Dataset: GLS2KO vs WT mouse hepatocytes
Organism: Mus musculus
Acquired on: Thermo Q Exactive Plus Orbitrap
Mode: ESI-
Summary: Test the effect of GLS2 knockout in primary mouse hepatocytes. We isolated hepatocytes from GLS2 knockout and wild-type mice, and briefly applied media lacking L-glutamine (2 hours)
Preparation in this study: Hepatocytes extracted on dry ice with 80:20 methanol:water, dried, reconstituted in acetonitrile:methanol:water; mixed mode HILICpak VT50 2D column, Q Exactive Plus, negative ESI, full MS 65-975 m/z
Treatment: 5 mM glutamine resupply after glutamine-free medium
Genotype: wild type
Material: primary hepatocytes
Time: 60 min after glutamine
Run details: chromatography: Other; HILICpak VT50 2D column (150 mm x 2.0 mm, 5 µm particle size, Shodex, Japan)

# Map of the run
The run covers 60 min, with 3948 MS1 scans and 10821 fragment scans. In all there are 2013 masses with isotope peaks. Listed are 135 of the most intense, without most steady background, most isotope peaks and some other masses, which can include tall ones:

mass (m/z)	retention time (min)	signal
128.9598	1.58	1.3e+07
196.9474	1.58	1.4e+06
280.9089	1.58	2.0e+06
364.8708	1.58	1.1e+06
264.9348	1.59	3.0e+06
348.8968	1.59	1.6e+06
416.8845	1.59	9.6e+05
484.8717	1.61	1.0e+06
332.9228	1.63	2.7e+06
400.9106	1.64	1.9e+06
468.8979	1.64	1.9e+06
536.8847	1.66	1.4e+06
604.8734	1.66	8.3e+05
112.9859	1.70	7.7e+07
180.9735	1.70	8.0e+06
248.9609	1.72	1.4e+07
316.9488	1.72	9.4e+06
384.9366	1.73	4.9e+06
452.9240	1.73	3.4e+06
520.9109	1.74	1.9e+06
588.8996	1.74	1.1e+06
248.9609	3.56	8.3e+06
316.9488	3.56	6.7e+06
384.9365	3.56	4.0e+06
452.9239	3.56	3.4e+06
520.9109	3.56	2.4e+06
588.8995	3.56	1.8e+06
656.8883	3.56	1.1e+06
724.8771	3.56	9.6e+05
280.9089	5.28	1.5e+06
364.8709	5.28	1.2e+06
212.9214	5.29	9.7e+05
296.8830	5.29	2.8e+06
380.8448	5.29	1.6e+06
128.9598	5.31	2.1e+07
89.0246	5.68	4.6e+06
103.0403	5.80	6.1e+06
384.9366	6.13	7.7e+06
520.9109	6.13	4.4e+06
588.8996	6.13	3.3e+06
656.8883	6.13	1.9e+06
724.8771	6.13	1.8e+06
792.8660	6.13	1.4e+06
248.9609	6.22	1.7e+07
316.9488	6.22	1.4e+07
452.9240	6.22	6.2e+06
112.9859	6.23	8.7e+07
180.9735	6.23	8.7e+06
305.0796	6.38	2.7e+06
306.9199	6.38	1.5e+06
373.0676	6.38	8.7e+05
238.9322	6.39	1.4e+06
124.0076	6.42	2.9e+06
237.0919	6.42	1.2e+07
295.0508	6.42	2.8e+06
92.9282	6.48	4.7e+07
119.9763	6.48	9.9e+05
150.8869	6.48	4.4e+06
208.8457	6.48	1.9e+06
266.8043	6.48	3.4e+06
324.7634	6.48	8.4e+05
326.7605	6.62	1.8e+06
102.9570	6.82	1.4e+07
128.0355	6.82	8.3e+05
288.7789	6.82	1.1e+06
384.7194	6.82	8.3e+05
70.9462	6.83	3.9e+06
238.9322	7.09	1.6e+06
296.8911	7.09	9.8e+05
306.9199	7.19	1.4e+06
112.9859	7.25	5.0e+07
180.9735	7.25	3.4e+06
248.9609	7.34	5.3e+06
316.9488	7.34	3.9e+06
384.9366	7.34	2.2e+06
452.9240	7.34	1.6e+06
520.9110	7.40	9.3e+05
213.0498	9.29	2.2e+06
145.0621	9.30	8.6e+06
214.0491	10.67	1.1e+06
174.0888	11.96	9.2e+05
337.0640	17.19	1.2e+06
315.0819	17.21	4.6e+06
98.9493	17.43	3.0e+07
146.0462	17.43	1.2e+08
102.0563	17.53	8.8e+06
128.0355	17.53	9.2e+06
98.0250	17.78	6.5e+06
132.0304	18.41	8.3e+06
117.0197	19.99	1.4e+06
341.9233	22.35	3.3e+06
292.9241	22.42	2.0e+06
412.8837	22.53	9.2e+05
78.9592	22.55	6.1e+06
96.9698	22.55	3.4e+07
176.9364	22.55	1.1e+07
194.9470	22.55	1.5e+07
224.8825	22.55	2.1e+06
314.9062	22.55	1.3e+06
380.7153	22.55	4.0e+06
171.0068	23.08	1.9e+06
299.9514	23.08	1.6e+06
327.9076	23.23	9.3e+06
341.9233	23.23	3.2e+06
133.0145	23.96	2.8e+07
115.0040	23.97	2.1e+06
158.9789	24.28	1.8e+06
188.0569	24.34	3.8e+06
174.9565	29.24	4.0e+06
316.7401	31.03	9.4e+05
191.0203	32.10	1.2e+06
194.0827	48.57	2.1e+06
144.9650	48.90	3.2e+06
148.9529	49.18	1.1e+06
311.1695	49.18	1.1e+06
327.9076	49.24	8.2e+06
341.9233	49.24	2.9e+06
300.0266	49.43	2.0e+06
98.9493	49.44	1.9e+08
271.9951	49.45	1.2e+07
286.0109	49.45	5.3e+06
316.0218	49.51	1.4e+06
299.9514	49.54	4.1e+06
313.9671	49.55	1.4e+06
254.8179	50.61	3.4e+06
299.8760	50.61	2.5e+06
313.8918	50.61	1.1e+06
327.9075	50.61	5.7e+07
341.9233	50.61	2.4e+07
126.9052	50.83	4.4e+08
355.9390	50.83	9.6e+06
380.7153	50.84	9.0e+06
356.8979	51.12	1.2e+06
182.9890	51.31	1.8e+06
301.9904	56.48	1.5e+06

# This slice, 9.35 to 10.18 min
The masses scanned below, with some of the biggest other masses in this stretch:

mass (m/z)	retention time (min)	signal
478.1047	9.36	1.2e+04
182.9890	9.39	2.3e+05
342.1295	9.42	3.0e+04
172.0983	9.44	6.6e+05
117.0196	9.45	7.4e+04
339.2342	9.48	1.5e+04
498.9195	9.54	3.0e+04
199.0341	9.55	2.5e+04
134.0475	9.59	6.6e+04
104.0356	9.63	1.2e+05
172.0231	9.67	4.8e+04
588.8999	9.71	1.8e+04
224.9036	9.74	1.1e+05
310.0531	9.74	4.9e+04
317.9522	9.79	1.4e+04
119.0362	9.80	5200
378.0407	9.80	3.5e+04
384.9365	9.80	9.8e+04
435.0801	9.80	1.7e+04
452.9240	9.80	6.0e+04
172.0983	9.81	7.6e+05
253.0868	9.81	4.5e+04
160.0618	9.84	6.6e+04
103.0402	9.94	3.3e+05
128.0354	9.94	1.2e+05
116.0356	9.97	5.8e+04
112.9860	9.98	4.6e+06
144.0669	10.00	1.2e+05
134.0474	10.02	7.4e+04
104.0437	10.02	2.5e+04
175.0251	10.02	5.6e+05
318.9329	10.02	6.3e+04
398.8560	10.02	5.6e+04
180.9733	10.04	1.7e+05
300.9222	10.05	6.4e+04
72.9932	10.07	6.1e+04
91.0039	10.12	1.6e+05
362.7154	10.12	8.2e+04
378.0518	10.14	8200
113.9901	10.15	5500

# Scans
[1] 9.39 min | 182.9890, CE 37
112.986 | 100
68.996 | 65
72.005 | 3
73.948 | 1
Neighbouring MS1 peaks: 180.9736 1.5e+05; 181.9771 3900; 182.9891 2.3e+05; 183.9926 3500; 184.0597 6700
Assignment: The ion is C3HF6O2-. This scan alone may not settle the call. (p = 0.98).
Fragment ions:
112.986 = C2F3O2- loss of CHF3
68.996 = CF3-

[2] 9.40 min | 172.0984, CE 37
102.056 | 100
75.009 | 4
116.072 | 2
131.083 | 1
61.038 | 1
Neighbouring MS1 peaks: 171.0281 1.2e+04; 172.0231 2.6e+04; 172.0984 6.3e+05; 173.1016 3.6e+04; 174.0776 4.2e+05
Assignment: Likely formula C8H15NO3 ([M-H]-, ion C8H14NO3-). (p = 0.98). Class: Carboxylic acids and derivatives.
Fragment ions:
102.056 = C4H8NO2- loss of C4H6O
75.009 = C2H3O3- loss of C6H11N

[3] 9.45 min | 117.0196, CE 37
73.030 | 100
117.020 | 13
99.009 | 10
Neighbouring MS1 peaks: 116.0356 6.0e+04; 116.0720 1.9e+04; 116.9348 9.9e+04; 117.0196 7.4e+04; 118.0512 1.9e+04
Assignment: Likely formula C4H6O4 ([M-H]-, ion C4H5O4-). (p = 0.99).
Chance of each structure for C4H6O4 [M-H]-:
Succinic acid, O=C(O)CCC(=O)O 0.36
none of these 0.64
Fragment ions:
117.020 = precursor
99.009 = C4H3O3- loss of H2O
73.030 = C3H5O2- loss of CO2

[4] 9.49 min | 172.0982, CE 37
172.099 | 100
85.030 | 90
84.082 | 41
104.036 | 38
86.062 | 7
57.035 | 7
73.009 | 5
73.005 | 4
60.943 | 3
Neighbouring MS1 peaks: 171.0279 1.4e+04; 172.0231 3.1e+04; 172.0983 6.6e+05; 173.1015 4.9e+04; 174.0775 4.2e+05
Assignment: Likely formula C8H15NO3 ([M-H]-, ion C8H14NO3-). (p = 0.96).
Chance of each structure for C8H15NO3 [M-H]-:
CC(C)(C(=O)O)N1CCOCC1 0.32
none of these 0.68
Fragment ions:
172.099 = precursor
104.036 = C3H6NO3- loss of C5H8
86.062 = C4H8NO- loss of C4H6O2
85.030 = C4H5O2- loss of C4H9NO
84.082 = C5H10N- loss of C3H4O3
57.035 = C3H5O-

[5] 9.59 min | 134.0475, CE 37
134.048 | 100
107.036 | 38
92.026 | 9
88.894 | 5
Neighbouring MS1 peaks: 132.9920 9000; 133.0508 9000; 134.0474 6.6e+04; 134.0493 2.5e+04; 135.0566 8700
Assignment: The ion is C5H4N5-. (p = 1.00).
Fragment ions:
134.048 = precursor
107.036 = C4H3N4- loss of HCN
92.026 = C4H2N3- loss of CH2N2

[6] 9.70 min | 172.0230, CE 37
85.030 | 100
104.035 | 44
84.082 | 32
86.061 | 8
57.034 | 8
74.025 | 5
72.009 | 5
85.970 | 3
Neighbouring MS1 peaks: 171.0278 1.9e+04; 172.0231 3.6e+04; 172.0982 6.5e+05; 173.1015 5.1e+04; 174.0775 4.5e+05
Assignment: Tentative composition C4H7NNaO5-. This ion alone may not settle the call. (p = 0.86) The spectrum may be mixed.
Fragment ions:
104.035 = C3H6NO3- loss of CHNaO2
85.030 = C4H5O2- loss of H2NNaO3
74.025 = C2H4NO2- loss of C2H3NaO3
72.009 = C2H2NO2-
57.034 = C3H5O-

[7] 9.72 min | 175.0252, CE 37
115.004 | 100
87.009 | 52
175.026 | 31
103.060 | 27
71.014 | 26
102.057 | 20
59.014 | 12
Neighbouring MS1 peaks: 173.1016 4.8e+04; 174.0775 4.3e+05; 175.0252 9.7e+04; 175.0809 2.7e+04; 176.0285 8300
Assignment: The ion is C6H7O6-. (p = 1.00).
Fragment ions:
175.026 = precursor
115.004 = C4H3O4- loss of C2H4O2
87.009 = C3H3O3- loss of C3H4O3
71.014 = C3H3O2-
59.014 = C2H3O2-

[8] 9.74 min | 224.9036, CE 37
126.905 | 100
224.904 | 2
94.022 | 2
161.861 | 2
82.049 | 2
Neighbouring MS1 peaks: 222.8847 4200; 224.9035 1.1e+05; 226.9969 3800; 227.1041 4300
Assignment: Likely inorganic or metal-containing ion. (p = 0.65)

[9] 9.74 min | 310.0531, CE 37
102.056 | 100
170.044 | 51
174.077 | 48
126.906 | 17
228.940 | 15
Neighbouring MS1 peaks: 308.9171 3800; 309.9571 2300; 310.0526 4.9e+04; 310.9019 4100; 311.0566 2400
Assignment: Ranked ion formulas (unconfirmed): C8H12N3O10-, score 0.39. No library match.

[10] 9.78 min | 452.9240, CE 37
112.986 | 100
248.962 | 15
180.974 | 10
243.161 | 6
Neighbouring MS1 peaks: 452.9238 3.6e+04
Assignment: Likely inorganic or metal-containing ion. (p = 0.80)

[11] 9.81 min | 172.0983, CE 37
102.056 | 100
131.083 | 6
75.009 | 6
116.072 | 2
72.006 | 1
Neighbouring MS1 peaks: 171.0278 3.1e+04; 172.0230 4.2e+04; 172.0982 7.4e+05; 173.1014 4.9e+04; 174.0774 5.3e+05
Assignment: Likely formula C8H15NO3 ([M-H]-, ion C8H14NO3-). (p = 0.98). Class: Carboxylic acids and derivatives.
Fragment ions:
102.056 = C4H8NO2- loss of C4H6O
75.009 = C2H3O3- loss of C6H11N

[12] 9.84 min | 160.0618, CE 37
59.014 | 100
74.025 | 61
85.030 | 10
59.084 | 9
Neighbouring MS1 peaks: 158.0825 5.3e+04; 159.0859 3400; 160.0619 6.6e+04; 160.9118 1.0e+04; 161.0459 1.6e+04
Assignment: The ion is C6H10NO4-. (p = 1.00).
Fragment ions:
85.030 = C4H5O2- loss of C2H5NO2
74.025 = C2H4NO2- loss of C4H6O2
59.014 = C2H3O2-

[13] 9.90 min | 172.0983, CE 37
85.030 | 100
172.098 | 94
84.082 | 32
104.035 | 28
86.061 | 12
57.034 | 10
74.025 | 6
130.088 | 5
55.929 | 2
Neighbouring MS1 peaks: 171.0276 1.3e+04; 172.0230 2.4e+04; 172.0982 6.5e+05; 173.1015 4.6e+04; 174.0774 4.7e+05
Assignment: Likely formula C8H15NO3 ([M-H]-, ion C8H14NO3-). (p = 0.97).
Chance of each structure for C8H15NO3 [M-H]-:
CC(C)(C(=O)O)N1CCOCC1 0.32
none of these 0.68
Fragment ions:
172.098 = precursor
130.088 = C6H12NO2- loss of C2H2O
104.035 = C3H6NO3- loss of C5H8
86.061 = C4H8NO- loss of C4H6O2
85.030 = C4H5O2- loss of C4H9NO
84.082 = C5H10N- loss of C3H4O3
74.025 = C2H4NO2- loss of C6H10O
57.034 = C3H5O-

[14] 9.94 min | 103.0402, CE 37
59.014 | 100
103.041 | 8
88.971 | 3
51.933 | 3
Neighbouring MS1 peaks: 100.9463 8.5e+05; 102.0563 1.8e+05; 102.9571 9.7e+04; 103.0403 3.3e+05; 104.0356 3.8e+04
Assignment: The ion is C4H7O3-. (p = 1.00).
Fragment ions:
103.041 = precursor
59.014 = C2H3O2- loss of C2H4O

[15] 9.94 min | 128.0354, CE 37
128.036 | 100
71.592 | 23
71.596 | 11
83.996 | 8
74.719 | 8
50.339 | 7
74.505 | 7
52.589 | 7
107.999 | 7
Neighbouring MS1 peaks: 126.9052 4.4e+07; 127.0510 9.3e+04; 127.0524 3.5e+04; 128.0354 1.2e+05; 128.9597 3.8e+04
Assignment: The ion is C5H6NO3-. This scan alone may not settle the call.

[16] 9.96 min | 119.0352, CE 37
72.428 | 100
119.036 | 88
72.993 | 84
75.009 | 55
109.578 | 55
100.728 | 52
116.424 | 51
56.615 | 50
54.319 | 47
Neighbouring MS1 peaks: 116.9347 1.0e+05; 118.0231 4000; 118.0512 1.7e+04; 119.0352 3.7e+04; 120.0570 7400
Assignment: The ion is C4H7O4-. Some main peaks are unassigned, so the spectrum may be mixed.

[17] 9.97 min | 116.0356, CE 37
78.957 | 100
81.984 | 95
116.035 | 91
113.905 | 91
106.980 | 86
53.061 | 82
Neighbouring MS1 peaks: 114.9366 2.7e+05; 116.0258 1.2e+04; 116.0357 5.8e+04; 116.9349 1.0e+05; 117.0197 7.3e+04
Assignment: The ion is C4H6NO3-. Some main peaks are unassigned, so the spectrum may be mixed.

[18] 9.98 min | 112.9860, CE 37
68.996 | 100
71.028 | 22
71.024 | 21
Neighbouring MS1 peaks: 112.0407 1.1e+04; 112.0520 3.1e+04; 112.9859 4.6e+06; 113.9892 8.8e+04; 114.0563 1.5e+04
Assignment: Tentatively Trifluoroacetic acid, O=C(O)C(F)(F)F (C2HF3O2, [M-H]-). (p = 0.54). Class: Carboxylic acids and derivatives.
Chance of each structure for C2HF3O2 [M-H]-:
Trifluoroacetic acid, O=C(O)C(F)(F)F 0.54
2,2-difluoro-2-hydroxyacetyl fluoride, O=C(F)C(O)(F)F 0.11
3,3,4-trifluorodioxetane, FC1OOC1(F)F 0.04
none of these 0.31
Fragment ions:
68.996 = CF3- loss of CO2

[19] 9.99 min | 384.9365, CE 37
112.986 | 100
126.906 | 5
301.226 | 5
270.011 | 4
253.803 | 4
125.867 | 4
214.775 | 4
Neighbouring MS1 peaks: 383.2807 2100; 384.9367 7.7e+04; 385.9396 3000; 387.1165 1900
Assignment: Likely inorganic or metal-containing ion. (p = 0.65)

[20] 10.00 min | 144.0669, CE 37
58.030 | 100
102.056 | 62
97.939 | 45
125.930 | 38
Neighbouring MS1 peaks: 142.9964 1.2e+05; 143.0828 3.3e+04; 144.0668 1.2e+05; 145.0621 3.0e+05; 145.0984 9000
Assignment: Tentatively 4-acetamidobutanoate, CC(=O)NCCCC(=O)O or a related isomer (C6H11NO3, [M-H]-). (p = 0.62). Class: Carboxylic acids and derivatives.
Chance of each structure for C6H11NO3 [M-H]-:
4-acetamidobutanoate, CC(=O)NCCCC(=O)O 0.48
2-acetamidobutanoic acid, CCC(NC(C)=O)C(=O)O 0.08
none of these 0.44
Fragment ions:
102.056 = C4H8NO2- loss of C2H2O
58.030 = C2H4NO- loss of C4H6O2

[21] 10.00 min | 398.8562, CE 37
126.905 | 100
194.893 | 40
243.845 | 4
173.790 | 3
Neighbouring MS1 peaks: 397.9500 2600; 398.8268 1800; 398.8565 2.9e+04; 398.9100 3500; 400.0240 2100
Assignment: Likely inorganic or metal-containing ion. (p = 0.65)

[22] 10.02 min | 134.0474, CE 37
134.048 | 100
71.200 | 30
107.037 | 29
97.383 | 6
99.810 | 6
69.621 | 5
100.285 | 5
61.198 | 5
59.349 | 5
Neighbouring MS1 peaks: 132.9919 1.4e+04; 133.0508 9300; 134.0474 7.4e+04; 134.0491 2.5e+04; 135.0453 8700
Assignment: The ion is C5H4N5-. This scan alone may not settle the call.

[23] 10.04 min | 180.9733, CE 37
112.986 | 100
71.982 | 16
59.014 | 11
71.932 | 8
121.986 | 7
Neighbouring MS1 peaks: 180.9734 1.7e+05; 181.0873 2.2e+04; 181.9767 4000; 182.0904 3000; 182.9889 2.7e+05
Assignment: Likely salt cluster ion: C3HO4F3Na-. (p = 0.97)

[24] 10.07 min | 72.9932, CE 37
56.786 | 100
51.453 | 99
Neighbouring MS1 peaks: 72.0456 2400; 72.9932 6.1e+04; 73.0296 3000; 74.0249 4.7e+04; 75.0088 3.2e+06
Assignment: Tentative composition C2HO3-. This scan alone may not settle the call.

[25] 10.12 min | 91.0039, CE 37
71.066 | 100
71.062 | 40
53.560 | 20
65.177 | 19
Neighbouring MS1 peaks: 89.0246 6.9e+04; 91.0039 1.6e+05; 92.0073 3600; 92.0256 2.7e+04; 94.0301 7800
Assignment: Tentative composition C2H3O4-. Some main peaks are unassigned, so the spectrum may be mixed.

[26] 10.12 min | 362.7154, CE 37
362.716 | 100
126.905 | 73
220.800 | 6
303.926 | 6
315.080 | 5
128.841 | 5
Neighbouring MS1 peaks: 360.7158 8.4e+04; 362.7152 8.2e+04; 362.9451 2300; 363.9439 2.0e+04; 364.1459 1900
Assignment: Likely inorganic or metal-containing ion. (p = 0.65)

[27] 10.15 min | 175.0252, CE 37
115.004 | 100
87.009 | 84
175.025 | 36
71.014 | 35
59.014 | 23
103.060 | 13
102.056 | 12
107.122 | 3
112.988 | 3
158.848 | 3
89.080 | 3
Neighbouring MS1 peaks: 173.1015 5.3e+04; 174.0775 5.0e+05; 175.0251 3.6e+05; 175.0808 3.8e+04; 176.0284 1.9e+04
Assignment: The ion is C6H7O6-. (p = 1.00). Class: Dihydrofurans.
Fragment ions:
175.025 = precursor
115.004 = C4H3O4- loss of C2H4O2
87.009 = C3H3O3- loss of C3H4O3
71.014 = C3H3O2-
59.014 = C2H3O2-

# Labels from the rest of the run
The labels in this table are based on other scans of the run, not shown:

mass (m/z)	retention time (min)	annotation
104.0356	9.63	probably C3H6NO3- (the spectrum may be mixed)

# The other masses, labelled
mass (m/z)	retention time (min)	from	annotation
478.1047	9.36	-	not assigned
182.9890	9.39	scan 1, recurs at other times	probably C3HF6O2- (perhaps background, or a peak's tail)
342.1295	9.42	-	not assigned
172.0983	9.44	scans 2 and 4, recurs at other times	probably C8H15NO3 [M-H]- (perhaps background, or a peak's tail)
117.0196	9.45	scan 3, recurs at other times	probably C4H6O4 [M-H]- (perhaps background, or a peak's tail)
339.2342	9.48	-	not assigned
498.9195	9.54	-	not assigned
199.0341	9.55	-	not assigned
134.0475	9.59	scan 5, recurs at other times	C5H4N5- (perhaps background, or a peak's tail)
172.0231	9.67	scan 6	tentatively C4H7NNaO5- (the spectrum may be mixed)
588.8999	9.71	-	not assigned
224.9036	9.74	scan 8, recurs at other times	probably an inorganic or metal-containing ion (perhaps background, or a peak's tail)
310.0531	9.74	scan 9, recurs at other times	not assigned (perhaps background, or a peak's tail)
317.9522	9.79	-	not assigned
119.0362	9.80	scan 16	probably C4H7O4- (the spectrum may be mixed)
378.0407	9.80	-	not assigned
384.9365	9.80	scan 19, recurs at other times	probably an inorganic or metal-containing ion (perhaps background, or a peak's tail)
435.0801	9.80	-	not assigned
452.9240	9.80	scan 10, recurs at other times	probably an inorganic or metal-containing ion (perhaps background, or a peak's tail)
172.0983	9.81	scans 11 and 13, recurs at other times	probably C8H15NO3 [M-H]- (perhaps background, or a peak's tail)
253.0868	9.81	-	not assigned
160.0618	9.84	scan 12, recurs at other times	C6H10NO4- (perhaps background, or a peak's tail)
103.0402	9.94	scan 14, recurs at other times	C4H7O3- (perhaps background, or a peak's tail)
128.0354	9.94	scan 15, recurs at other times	probably C5H6NO3- (perhaps background, or a peak's tail)
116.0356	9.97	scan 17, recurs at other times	probably C4H6NO3- (the spectrum may be mixed) (perhaps background, or a peak's tail)
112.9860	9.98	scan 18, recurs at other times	tentatively Trifluoroacetic acid, C2HF3O2 [M-H]-, usually a lab contaminant (perhaps background, or a peak's tail)
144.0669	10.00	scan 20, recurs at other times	tentatively 4-acetamidobutanoate or an isomer, C6H11NO3 [M-H]- (perhaps background, or a peak's tail)
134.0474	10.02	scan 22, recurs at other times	probably C5H4N5- (perhaps background, or a peak's tail)
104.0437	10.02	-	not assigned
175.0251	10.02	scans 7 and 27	C6H7O6-
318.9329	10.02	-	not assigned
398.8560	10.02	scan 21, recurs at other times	probably an inorganic or metal-containing ion (perhaps background, or a peak's tail)
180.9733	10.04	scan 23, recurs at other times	probably a salt cluster ion (perhaps background, or a peak's tail)
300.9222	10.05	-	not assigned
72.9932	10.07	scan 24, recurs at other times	tentatively C2HO3- (perhaps background, or a peak's tail)
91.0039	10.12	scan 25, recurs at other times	tentatively C2H3O4- (the spectrum may be mixed) (perhaps background, or a peak's tail)
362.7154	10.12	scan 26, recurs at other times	probably an inorganic or metal-containing ion (perhaps background, or a peak's tail)
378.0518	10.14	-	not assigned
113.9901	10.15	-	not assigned